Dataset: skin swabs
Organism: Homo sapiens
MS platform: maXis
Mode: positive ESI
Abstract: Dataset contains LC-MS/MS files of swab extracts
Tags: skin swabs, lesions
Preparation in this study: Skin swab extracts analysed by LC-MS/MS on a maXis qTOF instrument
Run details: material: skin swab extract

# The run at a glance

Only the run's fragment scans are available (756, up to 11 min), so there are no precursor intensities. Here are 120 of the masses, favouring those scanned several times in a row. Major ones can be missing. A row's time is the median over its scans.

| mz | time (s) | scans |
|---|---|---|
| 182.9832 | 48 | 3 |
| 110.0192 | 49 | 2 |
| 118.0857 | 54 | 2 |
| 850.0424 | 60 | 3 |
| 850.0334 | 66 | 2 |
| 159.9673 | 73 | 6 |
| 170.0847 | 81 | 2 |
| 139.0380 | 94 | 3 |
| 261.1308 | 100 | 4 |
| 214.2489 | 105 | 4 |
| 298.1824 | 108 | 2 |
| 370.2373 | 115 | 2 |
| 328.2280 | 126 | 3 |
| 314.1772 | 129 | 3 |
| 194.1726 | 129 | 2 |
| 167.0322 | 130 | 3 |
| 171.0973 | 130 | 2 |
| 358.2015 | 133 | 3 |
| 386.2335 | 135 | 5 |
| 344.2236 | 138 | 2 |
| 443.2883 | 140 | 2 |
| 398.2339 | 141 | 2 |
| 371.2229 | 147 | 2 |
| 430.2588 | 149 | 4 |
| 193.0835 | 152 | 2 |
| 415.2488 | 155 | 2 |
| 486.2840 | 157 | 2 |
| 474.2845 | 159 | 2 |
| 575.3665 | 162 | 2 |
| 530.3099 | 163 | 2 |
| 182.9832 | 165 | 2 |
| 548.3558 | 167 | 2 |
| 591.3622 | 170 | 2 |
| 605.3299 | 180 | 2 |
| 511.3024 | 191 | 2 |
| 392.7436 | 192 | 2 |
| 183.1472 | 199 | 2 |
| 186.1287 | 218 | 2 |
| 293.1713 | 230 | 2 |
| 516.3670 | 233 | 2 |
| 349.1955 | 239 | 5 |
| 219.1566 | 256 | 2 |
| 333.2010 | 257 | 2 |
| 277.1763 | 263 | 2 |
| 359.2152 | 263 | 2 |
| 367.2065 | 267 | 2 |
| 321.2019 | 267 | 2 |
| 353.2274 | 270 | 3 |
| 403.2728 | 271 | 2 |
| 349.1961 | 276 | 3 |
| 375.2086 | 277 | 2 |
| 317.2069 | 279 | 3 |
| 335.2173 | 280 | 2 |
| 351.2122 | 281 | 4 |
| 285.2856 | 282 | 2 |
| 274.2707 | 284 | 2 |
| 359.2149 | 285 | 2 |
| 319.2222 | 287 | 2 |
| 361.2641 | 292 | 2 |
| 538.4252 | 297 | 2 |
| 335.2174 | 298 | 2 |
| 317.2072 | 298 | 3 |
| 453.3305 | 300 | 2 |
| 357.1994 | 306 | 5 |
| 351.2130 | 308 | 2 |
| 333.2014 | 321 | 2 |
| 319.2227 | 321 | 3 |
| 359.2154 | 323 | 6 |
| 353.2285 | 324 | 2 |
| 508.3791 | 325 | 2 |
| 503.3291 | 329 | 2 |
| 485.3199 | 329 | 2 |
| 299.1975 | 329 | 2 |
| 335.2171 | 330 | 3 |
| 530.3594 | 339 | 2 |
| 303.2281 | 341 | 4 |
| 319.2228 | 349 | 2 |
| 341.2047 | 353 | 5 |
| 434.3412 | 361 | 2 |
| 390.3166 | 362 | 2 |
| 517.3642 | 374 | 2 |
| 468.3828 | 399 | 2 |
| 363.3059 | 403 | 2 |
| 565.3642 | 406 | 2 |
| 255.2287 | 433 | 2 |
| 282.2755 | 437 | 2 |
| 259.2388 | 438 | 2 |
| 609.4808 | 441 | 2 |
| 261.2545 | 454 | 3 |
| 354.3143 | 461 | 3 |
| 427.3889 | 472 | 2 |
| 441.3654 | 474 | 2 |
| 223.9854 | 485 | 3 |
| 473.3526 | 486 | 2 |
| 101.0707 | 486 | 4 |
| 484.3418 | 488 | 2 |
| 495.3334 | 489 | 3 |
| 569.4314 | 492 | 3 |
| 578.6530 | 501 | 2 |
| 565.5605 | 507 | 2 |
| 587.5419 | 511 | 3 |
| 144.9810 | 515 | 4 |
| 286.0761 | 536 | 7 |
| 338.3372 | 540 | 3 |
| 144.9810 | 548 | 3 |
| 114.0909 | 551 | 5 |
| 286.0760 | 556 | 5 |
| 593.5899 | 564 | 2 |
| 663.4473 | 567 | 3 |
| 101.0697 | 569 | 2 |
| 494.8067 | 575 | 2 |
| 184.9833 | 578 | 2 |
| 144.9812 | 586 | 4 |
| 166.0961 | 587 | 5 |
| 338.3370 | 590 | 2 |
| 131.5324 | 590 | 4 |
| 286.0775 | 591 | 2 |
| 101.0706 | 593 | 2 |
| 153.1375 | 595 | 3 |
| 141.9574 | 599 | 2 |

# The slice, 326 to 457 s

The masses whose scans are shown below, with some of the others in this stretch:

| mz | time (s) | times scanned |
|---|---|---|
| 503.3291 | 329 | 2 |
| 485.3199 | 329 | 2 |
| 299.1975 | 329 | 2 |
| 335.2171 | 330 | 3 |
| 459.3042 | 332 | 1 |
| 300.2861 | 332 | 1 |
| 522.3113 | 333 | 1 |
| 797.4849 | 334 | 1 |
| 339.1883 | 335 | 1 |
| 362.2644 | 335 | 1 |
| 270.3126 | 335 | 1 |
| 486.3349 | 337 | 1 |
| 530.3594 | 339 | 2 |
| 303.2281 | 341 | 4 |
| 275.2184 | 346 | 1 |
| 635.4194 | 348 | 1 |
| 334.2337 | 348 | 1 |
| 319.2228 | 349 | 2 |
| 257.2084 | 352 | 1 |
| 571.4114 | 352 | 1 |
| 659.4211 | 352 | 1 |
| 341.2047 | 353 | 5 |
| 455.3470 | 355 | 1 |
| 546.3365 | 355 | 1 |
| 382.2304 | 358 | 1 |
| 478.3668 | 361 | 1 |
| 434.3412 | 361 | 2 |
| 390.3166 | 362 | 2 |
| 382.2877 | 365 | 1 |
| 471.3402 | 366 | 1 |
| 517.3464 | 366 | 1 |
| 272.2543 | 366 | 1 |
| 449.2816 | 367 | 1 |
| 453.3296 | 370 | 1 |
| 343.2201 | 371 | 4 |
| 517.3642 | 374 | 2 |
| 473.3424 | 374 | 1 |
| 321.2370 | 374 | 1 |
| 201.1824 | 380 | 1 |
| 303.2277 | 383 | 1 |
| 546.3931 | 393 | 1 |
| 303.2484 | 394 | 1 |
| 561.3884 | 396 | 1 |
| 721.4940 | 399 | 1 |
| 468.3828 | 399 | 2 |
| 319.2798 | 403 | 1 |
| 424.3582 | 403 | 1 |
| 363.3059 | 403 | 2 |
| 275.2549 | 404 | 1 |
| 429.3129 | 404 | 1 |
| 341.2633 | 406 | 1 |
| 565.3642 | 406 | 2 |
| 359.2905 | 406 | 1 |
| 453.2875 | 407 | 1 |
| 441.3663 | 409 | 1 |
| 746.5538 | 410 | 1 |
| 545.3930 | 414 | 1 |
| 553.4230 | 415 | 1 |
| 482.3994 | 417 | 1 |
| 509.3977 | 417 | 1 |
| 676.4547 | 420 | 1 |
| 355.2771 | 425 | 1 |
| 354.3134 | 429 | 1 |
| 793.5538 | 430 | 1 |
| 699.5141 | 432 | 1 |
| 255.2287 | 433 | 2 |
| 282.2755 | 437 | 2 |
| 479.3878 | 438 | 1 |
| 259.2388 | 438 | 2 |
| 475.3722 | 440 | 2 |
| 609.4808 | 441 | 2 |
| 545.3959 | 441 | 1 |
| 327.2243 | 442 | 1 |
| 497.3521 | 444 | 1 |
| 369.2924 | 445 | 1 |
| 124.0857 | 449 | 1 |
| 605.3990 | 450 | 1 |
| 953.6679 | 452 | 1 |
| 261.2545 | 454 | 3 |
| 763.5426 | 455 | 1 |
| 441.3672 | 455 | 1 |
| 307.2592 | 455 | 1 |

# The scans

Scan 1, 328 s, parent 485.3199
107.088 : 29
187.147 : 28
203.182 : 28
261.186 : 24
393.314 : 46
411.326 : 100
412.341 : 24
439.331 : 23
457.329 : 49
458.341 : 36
The ion is C30H45O5+. A better scan would help confirm this.
Peaks: m/z 187.147 C14H19+; m/z 261.186 C17H25O2+; m/z 393.314 C28H41O+ (C2H4O4 lost); m/z 411.326 C28H43O2+ (C2H2O3 lost); m/z 457.329 C29H45O4+ (CO lost)

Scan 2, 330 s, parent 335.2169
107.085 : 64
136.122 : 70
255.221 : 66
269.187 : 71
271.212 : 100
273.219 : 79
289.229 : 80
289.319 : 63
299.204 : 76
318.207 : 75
Unknown.

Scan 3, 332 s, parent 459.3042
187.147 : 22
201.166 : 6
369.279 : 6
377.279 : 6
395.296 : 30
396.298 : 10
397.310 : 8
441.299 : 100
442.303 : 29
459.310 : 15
Best ion formula, uncertain: C28H43O5+. A better scan would help confirm this.
Peaks: m/z 187.147 C14H19+; m/z 201.166 C15H21+; m/z 369.279 C25H37O2+ (C3H6O3 lost); m/z 395.296 C27H39O2+ (CH2O2 + H2O lost); m/z 397.310 C27H41O2+ (CH2O3 lost); m/z 441.299 C28H41O4+ (H2O lost); m/z 459.310 C28H43O5+ (precursor)

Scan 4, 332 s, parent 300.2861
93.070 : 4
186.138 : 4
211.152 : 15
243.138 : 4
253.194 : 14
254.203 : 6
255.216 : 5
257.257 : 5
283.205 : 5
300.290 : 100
Best ion formula, uncertain: C18H38NO2+. A better scan would help confirm this.

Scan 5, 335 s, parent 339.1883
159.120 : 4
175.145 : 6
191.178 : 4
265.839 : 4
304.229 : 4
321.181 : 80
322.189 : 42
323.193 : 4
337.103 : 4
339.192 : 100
Formula candidates: C17H27N2O5+ 0.24.

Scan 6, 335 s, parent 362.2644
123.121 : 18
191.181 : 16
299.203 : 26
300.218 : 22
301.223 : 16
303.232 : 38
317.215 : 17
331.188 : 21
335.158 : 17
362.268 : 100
Best ion formula, uncertain: C22H36NO3+. A better scan would help confirm this.

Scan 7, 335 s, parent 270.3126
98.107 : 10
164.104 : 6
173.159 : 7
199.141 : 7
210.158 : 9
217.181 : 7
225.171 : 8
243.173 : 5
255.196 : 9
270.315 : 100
Best ion formula, uncertain: C18H40N+. A better scan would help confirm this.

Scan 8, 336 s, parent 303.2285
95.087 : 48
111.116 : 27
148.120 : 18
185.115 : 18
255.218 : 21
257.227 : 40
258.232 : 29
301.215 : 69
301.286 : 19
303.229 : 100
Best ion formula, uncertain: C20H31O2+.

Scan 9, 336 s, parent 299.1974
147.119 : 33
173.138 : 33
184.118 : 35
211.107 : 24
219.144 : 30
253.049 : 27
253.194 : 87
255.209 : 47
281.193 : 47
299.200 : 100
Best ion formula, uncertain: C20H27O2+. A better scan would help confirm this.

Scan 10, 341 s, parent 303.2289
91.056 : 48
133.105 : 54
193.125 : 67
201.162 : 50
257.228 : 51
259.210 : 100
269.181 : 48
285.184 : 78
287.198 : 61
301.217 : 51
The ion is C20H31O2+. A better scan would help confirm this.

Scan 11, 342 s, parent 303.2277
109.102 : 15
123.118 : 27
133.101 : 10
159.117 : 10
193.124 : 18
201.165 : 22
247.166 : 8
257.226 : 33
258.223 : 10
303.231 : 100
Best ion formula, uncertain: C20H31O2+.
Peaks: m/z 109.102 C8H13+; m/z 123.118 C9H15+; m/z 133.101 C10H13+; m/z 159.117 C12H15+; m/z 193.124 C12H17O2+; m/z 201.165 C15H21+; m/z 247.166 C16H23O2+ (C4H8 lost); m/z 257.226 C19H29+ (CH2O2 lost); m/z 303.231 C20H31O2+ (precursor)

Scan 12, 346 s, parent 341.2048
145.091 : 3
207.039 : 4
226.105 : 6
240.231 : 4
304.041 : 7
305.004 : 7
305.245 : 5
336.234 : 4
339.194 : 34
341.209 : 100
The ion is C20H30NaO3+. This ion alone may not settle the call.

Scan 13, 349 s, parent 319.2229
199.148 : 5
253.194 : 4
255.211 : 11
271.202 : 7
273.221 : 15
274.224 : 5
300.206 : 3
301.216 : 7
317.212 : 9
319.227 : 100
Likely formula C20H30O3 ([M+H]+, ion C20H31O3+). A better scan would help confirm this.
Peaks: m/z 199.148 C15H19+; m/z 253.194 C19H25+; m/z 255.211 C19H27+ (CH2O2 + H2O lost); m/z 273.221 C19H29O+ (CH2O2 lost); m/z 301.216 C20H29O2+ (H2O lost); m/z 319.227 C20H31O3+ (precursor)
Structure candidates for C20H30O3 [M+H]+, most likely first: 36% Steviol, C=C1CC23CCC4C(C)(C(=O)O)CCCC4(C)C2CCC1(O)C3; 19% Isosteviol, CC12CCC3C(CCC4C(C)(C(=O)O)CCCC34C)(CC1=O)C2; 5% 7alpha-Hydroxykaur-16-en-19-oic acid, C=C1CC23CC1CCC2C1(C)CCCC(C)(C(=O)O)C1CC3O; 40% not listed

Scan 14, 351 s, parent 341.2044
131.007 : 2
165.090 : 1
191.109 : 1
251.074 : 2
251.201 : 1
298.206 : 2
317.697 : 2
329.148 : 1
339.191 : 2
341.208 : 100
Appears at about the same time as scan 13, and together they fit one molecule, C20H30O3, as [M+H]+ there and [M+Na]+ here. So this ion is probably C20H30NaO3+.

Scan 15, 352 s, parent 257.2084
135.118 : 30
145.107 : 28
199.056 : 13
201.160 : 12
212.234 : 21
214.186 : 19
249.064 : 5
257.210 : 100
Best ion formula, uncertain: C15H29O3+. A better scan would help confirm this.

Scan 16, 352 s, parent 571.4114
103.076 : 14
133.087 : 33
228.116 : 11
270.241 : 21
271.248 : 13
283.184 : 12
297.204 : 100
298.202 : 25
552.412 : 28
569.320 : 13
Tentatively the lipid MG 12:0 (C15H30O4, [2M+Na]+). This ion alone may not settle the call.
Peaks: m/z 103.076 C5H11O2+

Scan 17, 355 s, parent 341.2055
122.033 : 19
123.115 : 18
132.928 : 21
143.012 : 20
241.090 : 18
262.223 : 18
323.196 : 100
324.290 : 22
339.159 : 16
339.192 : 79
Appears at about the same time as scan 13, and the two masses fit one molecule, C20H30O3, as [M+H]+ there and [M+Na]+ here. That would make the ion C20H30NaO3+.

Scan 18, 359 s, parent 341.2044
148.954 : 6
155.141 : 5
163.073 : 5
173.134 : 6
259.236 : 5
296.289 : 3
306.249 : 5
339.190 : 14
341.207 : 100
Elutes with scan 13, and together they fit one molecule, C20H30O3, as [M+H]+ there and [M+Na]+ here. So this ion is probably C20H30NaO3+.

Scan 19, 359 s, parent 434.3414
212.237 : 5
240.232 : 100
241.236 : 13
Likely formula C23H47NO6 ([M+H]+, ion C23H48NO6+).
Peaks: m/z 212.237 C14H30N+; m/z 240.232 C15H30NO+
Structure candidates for C23H47NO6 [M+H]+, most likely first: 23% CCCCCCCCCCCCN(C=O)CCOCCOCCOCCOCCO (in silico); 77% not listed

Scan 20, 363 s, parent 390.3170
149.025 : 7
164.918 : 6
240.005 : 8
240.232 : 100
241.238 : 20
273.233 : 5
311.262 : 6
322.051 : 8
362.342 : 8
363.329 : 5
Best ion formula, uncertain: C21H44NO5+. A better scan would help confirm this.
Peaks: m/z 240.232 C15H30NO+
Structure candidates for C21H43NO5 [M+H]+, most likely first: 14% CCCCCCCCCCCCN(C=O)CCOCCOCCOCCO (in silico); 86% not listed

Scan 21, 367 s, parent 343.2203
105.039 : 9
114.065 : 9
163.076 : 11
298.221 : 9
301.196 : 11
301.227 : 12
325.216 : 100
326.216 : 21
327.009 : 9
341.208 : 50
Best ion formula, uncertain: C20H32NaO3+. A better scan would help confirm this.
Peaks: m/z 163.076 C10H11O2+; m/z 325.216 C20H30NaO2+ (H2O lost)

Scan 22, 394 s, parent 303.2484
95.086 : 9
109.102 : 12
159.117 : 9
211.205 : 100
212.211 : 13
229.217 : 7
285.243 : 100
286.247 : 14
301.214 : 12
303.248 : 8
Fragments with one fitting formula: 95.086 C7H11+.

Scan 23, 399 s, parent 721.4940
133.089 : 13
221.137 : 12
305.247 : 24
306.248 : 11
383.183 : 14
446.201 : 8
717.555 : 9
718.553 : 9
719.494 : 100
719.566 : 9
Unknown.

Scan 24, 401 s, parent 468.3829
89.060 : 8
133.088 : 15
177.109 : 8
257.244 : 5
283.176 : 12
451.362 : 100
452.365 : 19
Tentatively Hexaethylene glycol monododecyl ether, CCCCCCCCCCCCOCCOCCOCCOCCOCCOCCO or a related isomer (C24H50O7, [M+NH4]+). Class: Organooxygen compounds.
Peaks: m/z 283.176 C12H27O7+; m/z 451.362 C24H51O7+ (NH3 lost)

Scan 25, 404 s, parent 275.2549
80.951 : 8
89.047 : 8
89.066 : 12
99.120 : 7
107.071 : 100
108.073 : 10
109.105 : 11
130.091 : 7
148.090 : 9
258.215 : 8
Best ion formula, uncertain: C16H35O3+. A better scan would help confirm this.
Peaks: m/z 107.071 C4H11O3+
Structure candidates for C16H34O3 [M+H]+, most likely first: 15% 2-(2-dodecoxyethoxy)ethanol, CCCCCCCCCCCCOCCOCCO; 85% not listed

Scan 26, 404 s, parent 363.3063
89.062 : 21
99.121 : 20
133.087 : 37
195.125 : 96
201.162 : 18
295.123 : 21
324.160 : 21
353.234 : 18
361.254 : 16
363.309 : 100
The ion is C20H43O5+. A better scan would help confirm this.

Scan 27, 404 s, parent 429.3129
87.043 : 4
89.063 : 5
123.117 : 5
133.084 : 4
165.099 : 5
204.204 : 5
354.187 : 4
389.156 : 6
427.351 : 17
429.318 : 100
Best ion formula, uncertain: C22H46NaO6+. This ion alone may not settle the call.

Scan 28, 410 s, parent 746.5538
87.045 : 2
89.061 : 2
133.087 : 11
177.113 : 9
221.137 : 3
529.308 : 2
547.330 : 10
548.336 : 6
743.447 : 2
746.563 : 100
Best ion formula, uncertain: C37H80NO13+. A better scan would help confirm this.
Peaks: m/z 87.045 C4H7O2+; m/z 89.061 C4H9O2+; m/z 133.087 C6H13O3+; m/z 177.113 C8H17O4+; m/z 221.137 C10H21O5+; m/z 547.330 C24H51O13+; m/z 746.563 C37H80NO13+ (precursor)
Structure candidates for C37H76O13 [M+NH4]+, most likely first: 19% CCCCCCCCCCCCCOCCOCCOCCOCCOCCOCCOCCOCCOCCOCCOCCOCCO; 5% CC(C)CCCCCCCCCCOCCOCCOCCOCCOCCOCCOCCOCCOCCOCCOCCOCCO; 76% not listed

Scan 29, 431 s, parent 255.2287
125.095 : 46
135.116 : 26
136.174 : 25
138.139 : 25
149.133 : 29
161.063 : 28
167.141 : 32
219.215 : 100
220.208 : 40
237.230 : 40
The ion is C16H31O2+. A better scan would help confirm this. Some main peaks are unassigned, so the spectrum may be mixed.

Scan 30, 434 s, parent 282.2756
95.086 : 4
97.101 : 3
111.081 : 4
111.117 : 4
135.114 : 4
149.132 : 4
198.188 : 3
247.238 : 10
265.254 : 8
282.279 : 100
Best ion formula, uncertain: C18H36NO+. A better scan would help confirm this.
Peaks: m/z 95.086 C7H11+; m/z 97.101 C7H13+; m/z 111.081 C7H11O+; m/z 111.117 C8H15+; m/z 149.132 C11H17+; m/z 265.254 C18H33O+ (NH3 lost); m/z 282.279 C18H36NO+ (precursor)

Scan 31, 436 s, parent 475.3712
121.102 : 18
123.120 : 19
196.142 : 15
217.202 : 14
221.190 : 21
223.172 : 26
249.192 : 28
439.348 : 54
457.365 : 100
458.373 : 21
Precursor loses 2 H2O to 439.348. Fragments with one fitting formula: 121.102 C9H13+.

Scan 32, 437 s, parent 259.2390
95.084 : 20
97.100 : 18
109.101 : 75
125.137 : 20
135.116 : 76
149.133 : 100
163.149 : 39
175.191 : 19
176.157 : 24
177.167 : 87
The ion is C19H31+. A better scan would help confirm this.
Peaks: m/z 95.084 C7H11+; m/z 97.100 C7H13+; m/z 109.101 C8H13+; m/z 135.116 C10H15+; m/z 149.133 C11H17+; m/z 163.149 C12H19+ (C7H12 lost)
Structure candidates, most likely first: 8% 5alpha-Androstan-3beta-ol, CC12CCCC1C1CCC3CC(O)CCC3(C)C1CC2 as [M+H-H2O]+; 5% CCCC=CC=C(C)C=CC1=C(C)CCCC1(C)C as [M+H]+; 87% not listed

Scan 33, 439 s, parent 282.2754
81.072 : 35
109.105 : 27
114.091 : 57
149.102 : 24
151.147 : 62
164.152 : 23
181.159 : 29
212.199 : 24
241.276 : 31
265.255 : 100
Tentatively the lipid FA 18:1 amide (C18H35NO, [M+H]+). A better scan would help confirm this.
Peaks: m/z 81.072 C6H9+; m/z 114.091 C6H12NO+; m/z 151.147 C11H19+; m/z 181.159 C12H21O+; m/z 212.199 C13H26NO+ (C5H10 lost); m/z 265.255 C18H33O+ (NH3 lost)

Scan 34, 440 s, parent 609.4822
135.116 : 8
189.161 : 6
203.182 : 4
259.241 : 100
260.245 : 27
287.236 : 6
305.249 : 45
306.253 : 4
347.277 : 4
The ion is C40H65O4+. A better scan would help confirm this.
Peaks: m/z 135.116 C10H15+; m/z 259.241 C19H31+; m/z 287.236 C20H31O+; m/z 305.249 C20H33O2+; m/z 347.277 C26H35+
Structure candidates for C20H32O2 [2M+H]+, most likely first: 28% 8(14)-Abietenic acid, CC(C)C1C=C2CCC3C(C)(C(=O)O)CCCC3(C)C2CC1; 9% Dihydroisopimaric acid, CCC1(C)CCC2C(=CCC3C(C)(C(=O)O)CCCC23C)C1; 6% CC(C)C1CCC2(C)C(CCC3C4(C)CCCC32OC4=O)C1; 57% not listed

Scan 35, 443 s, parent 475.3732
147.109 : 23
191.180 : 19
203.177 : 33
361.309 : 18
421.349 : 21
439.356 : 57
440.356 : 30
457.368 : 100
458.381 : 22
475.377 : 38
The ion is C30H51O4+. A better scan would help confirm this.
Peaks: m/z 191.180 C14H23+; m/z 203.177 C15H23+; m/z 361.309 C24H41O2+; m/z 421.349 C30H45O+ (3 H2O lost); m/z 439.356 C30H47O2+ (2 H2O lost); m/z 457.368 C30H49O3+ (H2O lost); m/z 475.377 C30H51O4+ (precursor)

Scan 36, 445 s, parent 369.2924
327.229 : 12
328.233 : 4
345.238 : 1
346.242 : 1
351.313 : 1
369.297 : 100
Best ion formula, uncertain: C20H42NaO4+. This ion alone may not settle the call.

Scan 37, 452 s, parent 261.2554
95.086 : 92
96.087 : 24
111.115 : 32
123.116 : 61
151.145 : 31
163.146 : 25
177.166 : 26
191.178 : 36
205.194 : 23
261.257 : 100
The ion is C19H33+. A better scan would help confirm this.
Peaks: m/z 95.086 C7H11+; m/z 123.116 C9H15+; m/z 177.166 C13H21+ (C6H12 lost); m/z 191.178 C14H23+ (C5H10 lost); m/z 205.194 C15H25+ (C4H8 lost); m/z 261.257 C19H33+ (precursor)

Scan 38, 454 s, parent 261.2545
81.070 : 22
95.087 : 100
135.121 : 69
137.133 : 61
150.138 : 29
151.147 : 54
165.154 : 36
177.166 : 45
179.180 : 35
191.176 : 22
Unknown.

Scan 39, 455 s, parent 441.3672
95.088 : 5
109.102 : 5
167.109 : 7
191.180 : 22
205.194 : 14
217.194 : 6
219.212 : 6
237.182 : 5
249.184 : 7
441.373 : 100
Best ion formula, uncertain: C30H49O2+. A better scan would help confirm this.
Peaks: m/z 109.102 C8H13+; m/z 191.180 C14H23+; m/z 205.194 C15H25+; m/z 217.194 C16H25+; m/z 219.212 C16H27+; m/z 237.182 C15H25O2+; m/z 249.184 C16H25O2+; m/z 441.373 C30H49O2+ (precursor)

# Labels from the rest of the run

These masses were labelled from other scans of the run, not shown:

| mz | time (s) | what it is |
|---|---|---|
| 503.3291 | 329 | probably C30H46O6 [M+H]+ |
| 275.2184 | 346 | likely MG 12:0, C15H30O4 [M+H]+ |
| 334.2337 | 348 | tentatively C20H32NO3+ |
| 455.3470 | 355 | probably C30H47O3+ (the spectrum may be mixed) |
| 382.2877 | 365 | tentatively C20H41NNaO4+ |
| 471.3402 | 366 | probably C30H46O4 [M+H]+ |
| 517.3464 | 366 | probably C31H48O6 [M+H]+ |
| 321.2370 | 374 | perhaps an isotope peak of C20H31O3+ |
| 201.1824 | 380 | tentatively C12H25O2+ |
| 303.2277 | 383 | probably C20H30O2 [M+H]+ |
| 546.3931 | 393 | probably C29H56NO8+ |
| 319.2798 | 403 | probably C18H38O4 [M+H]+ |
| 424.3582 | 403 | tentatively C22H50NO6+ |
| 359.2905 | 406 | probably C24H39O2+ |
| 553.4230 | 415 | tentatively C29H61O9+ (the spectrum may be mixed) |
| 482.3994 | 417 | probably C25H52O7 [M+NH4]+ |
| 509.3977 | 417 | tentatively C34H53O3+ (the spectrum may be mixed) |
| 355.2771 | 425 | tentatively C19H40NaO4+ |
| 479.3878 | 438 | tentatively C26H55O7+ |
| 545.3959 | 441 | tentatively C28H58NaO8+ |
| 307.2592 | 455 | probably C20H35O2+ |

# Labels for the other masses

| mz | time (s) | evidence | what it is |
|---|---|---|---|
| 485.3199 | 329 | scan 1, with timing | probably [M+H-H2O]+ of the molecule that gives 503.3291 (C30H46O6) |
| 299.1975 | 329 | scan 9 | tentatively C20H27O2+ |
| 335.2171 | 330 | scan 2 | no label |
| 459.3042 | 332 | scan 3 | tentatively C28H43O5+ |
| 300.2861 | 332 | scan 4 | tentatively C18H38NO2+ |
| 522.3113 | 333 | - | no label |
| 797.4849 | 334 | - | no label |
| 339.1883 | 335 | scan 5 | no label |
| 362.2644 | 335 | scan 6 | tentatively C22H36NO3+ |
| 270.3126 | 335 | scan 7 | tentatively C18H40N+ |
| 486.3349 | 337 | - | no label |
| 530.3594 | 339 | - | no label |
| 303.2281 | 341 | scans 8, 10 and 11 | tentatively C20H31O2+ |
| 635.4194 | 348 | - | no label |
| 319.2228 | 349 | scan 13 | probably C20H30O3 [M+H]+ |
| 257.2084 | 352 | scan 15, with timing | probably [M+H-H2O]+ of the molecule that gives 571.4114 (tentatively MG 12:0) |
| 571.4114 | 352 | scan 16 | tentatively MG 12:0, C15H30O4 [2M+Na]+ |
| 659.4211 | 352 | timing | probably [2M+Na]+ of the molecule that gives 319.2228 (C20H30O3) |
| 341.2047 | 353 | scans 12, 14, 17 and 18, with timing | probably [M+Na]+ of the molecule that gives 319.2228 (C20H30O3) |
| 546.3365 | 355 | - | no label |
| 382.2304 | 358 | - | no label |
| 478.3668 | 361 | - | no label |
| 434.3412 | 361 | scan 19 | probably C23H47NO6 [M+H]+ |
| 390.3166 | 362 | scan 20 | tentatively C21H44NO5+ |
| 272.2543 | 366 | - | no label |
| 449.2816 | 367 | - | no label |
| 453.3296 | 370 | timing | probably [M+H-H2O]+ of the molecule that gives 471.3402 (C30H46O4) |
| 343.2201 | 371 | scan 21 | tentatively C20H32NaO3+ |
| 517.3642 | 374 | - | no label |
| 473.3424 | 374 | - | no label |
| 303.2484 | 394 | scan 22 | no label |
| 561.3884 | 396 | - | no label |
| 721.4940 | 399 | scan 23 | no label |
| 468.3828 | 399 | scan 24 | tentatively Hexaethylene glycol monododecyl ether or an isomer, C24H50O7 [M+NH4]+, usually a lab contaminant |
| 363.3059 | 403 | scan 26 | probably C20H43O5+ |
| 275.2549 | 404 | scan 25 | tentatively C16H35O3+ |
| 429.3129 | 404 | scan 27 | tentatively C22H46NaO6+ |
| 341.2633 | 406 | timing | probably [M+Na]+ of the molecule that gives 319.2798 (C18H38O4) |
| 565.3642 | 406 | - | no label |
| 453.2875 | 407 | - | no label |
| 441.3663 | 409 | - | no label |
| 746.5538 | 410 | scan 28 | tentatively C37H80NO13+ |
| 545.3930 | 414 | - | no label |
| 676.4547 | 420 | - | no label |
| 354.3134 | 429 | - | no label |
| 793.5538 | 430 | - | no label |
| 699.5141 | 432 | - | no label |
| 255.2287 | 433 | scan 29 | probably C16H31O2+ (the spectrum may be mixed) |
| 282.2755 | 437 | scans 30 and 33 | tentatively FA 18:1 amide, C18H35NO [M+H]+, usually a lab contaminant |
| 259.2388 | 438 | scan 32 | probably C19H31+ |
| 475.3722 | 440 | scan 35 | probably C30H51O4+ |
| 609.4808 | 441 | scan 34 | probably C40H65O4+ |
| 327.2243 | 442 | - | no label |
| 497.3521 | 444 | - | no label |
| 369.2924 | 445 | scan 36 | tentatively C20H42NaO4+ |
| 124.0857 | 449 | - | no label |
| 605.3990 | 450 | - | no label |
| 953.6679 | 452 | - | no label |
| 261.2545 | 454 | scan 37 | probably C19H33+ |
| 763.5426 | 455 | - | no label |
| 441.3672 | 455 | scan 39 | tentatively C30H49O2+ |

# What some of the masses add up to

- At 329 s, 2 masses probably come from one molecule, C30H46O6: 503.3291 [M+H]+ and 485.3199 [M+H-H2O]+.
- At 349 s, 3 masses probably come from one molecule, C20H30O3: 319.2228 [M+H]+, 341.2047 [M+Na]+ and 659.4211 [2M+Na]+.
- At 352 s, 2 masses probably come from one molecule, tentatively MG 12:0 (C15H30O4): 571.4114 [2M+Na]+ and 257.2084 [M+H-H2O]+.
- At 366 s, 2 masses probably come from one molecule, C30H46O4: 471.3402 [M+H]+ and 453.3296 [M+H-H2O]+.
- At 403 s, 2 masses probably come from one molecule, C18H38O4: 319.2798 [M+H]+ and 341.2633 [M+Na]+.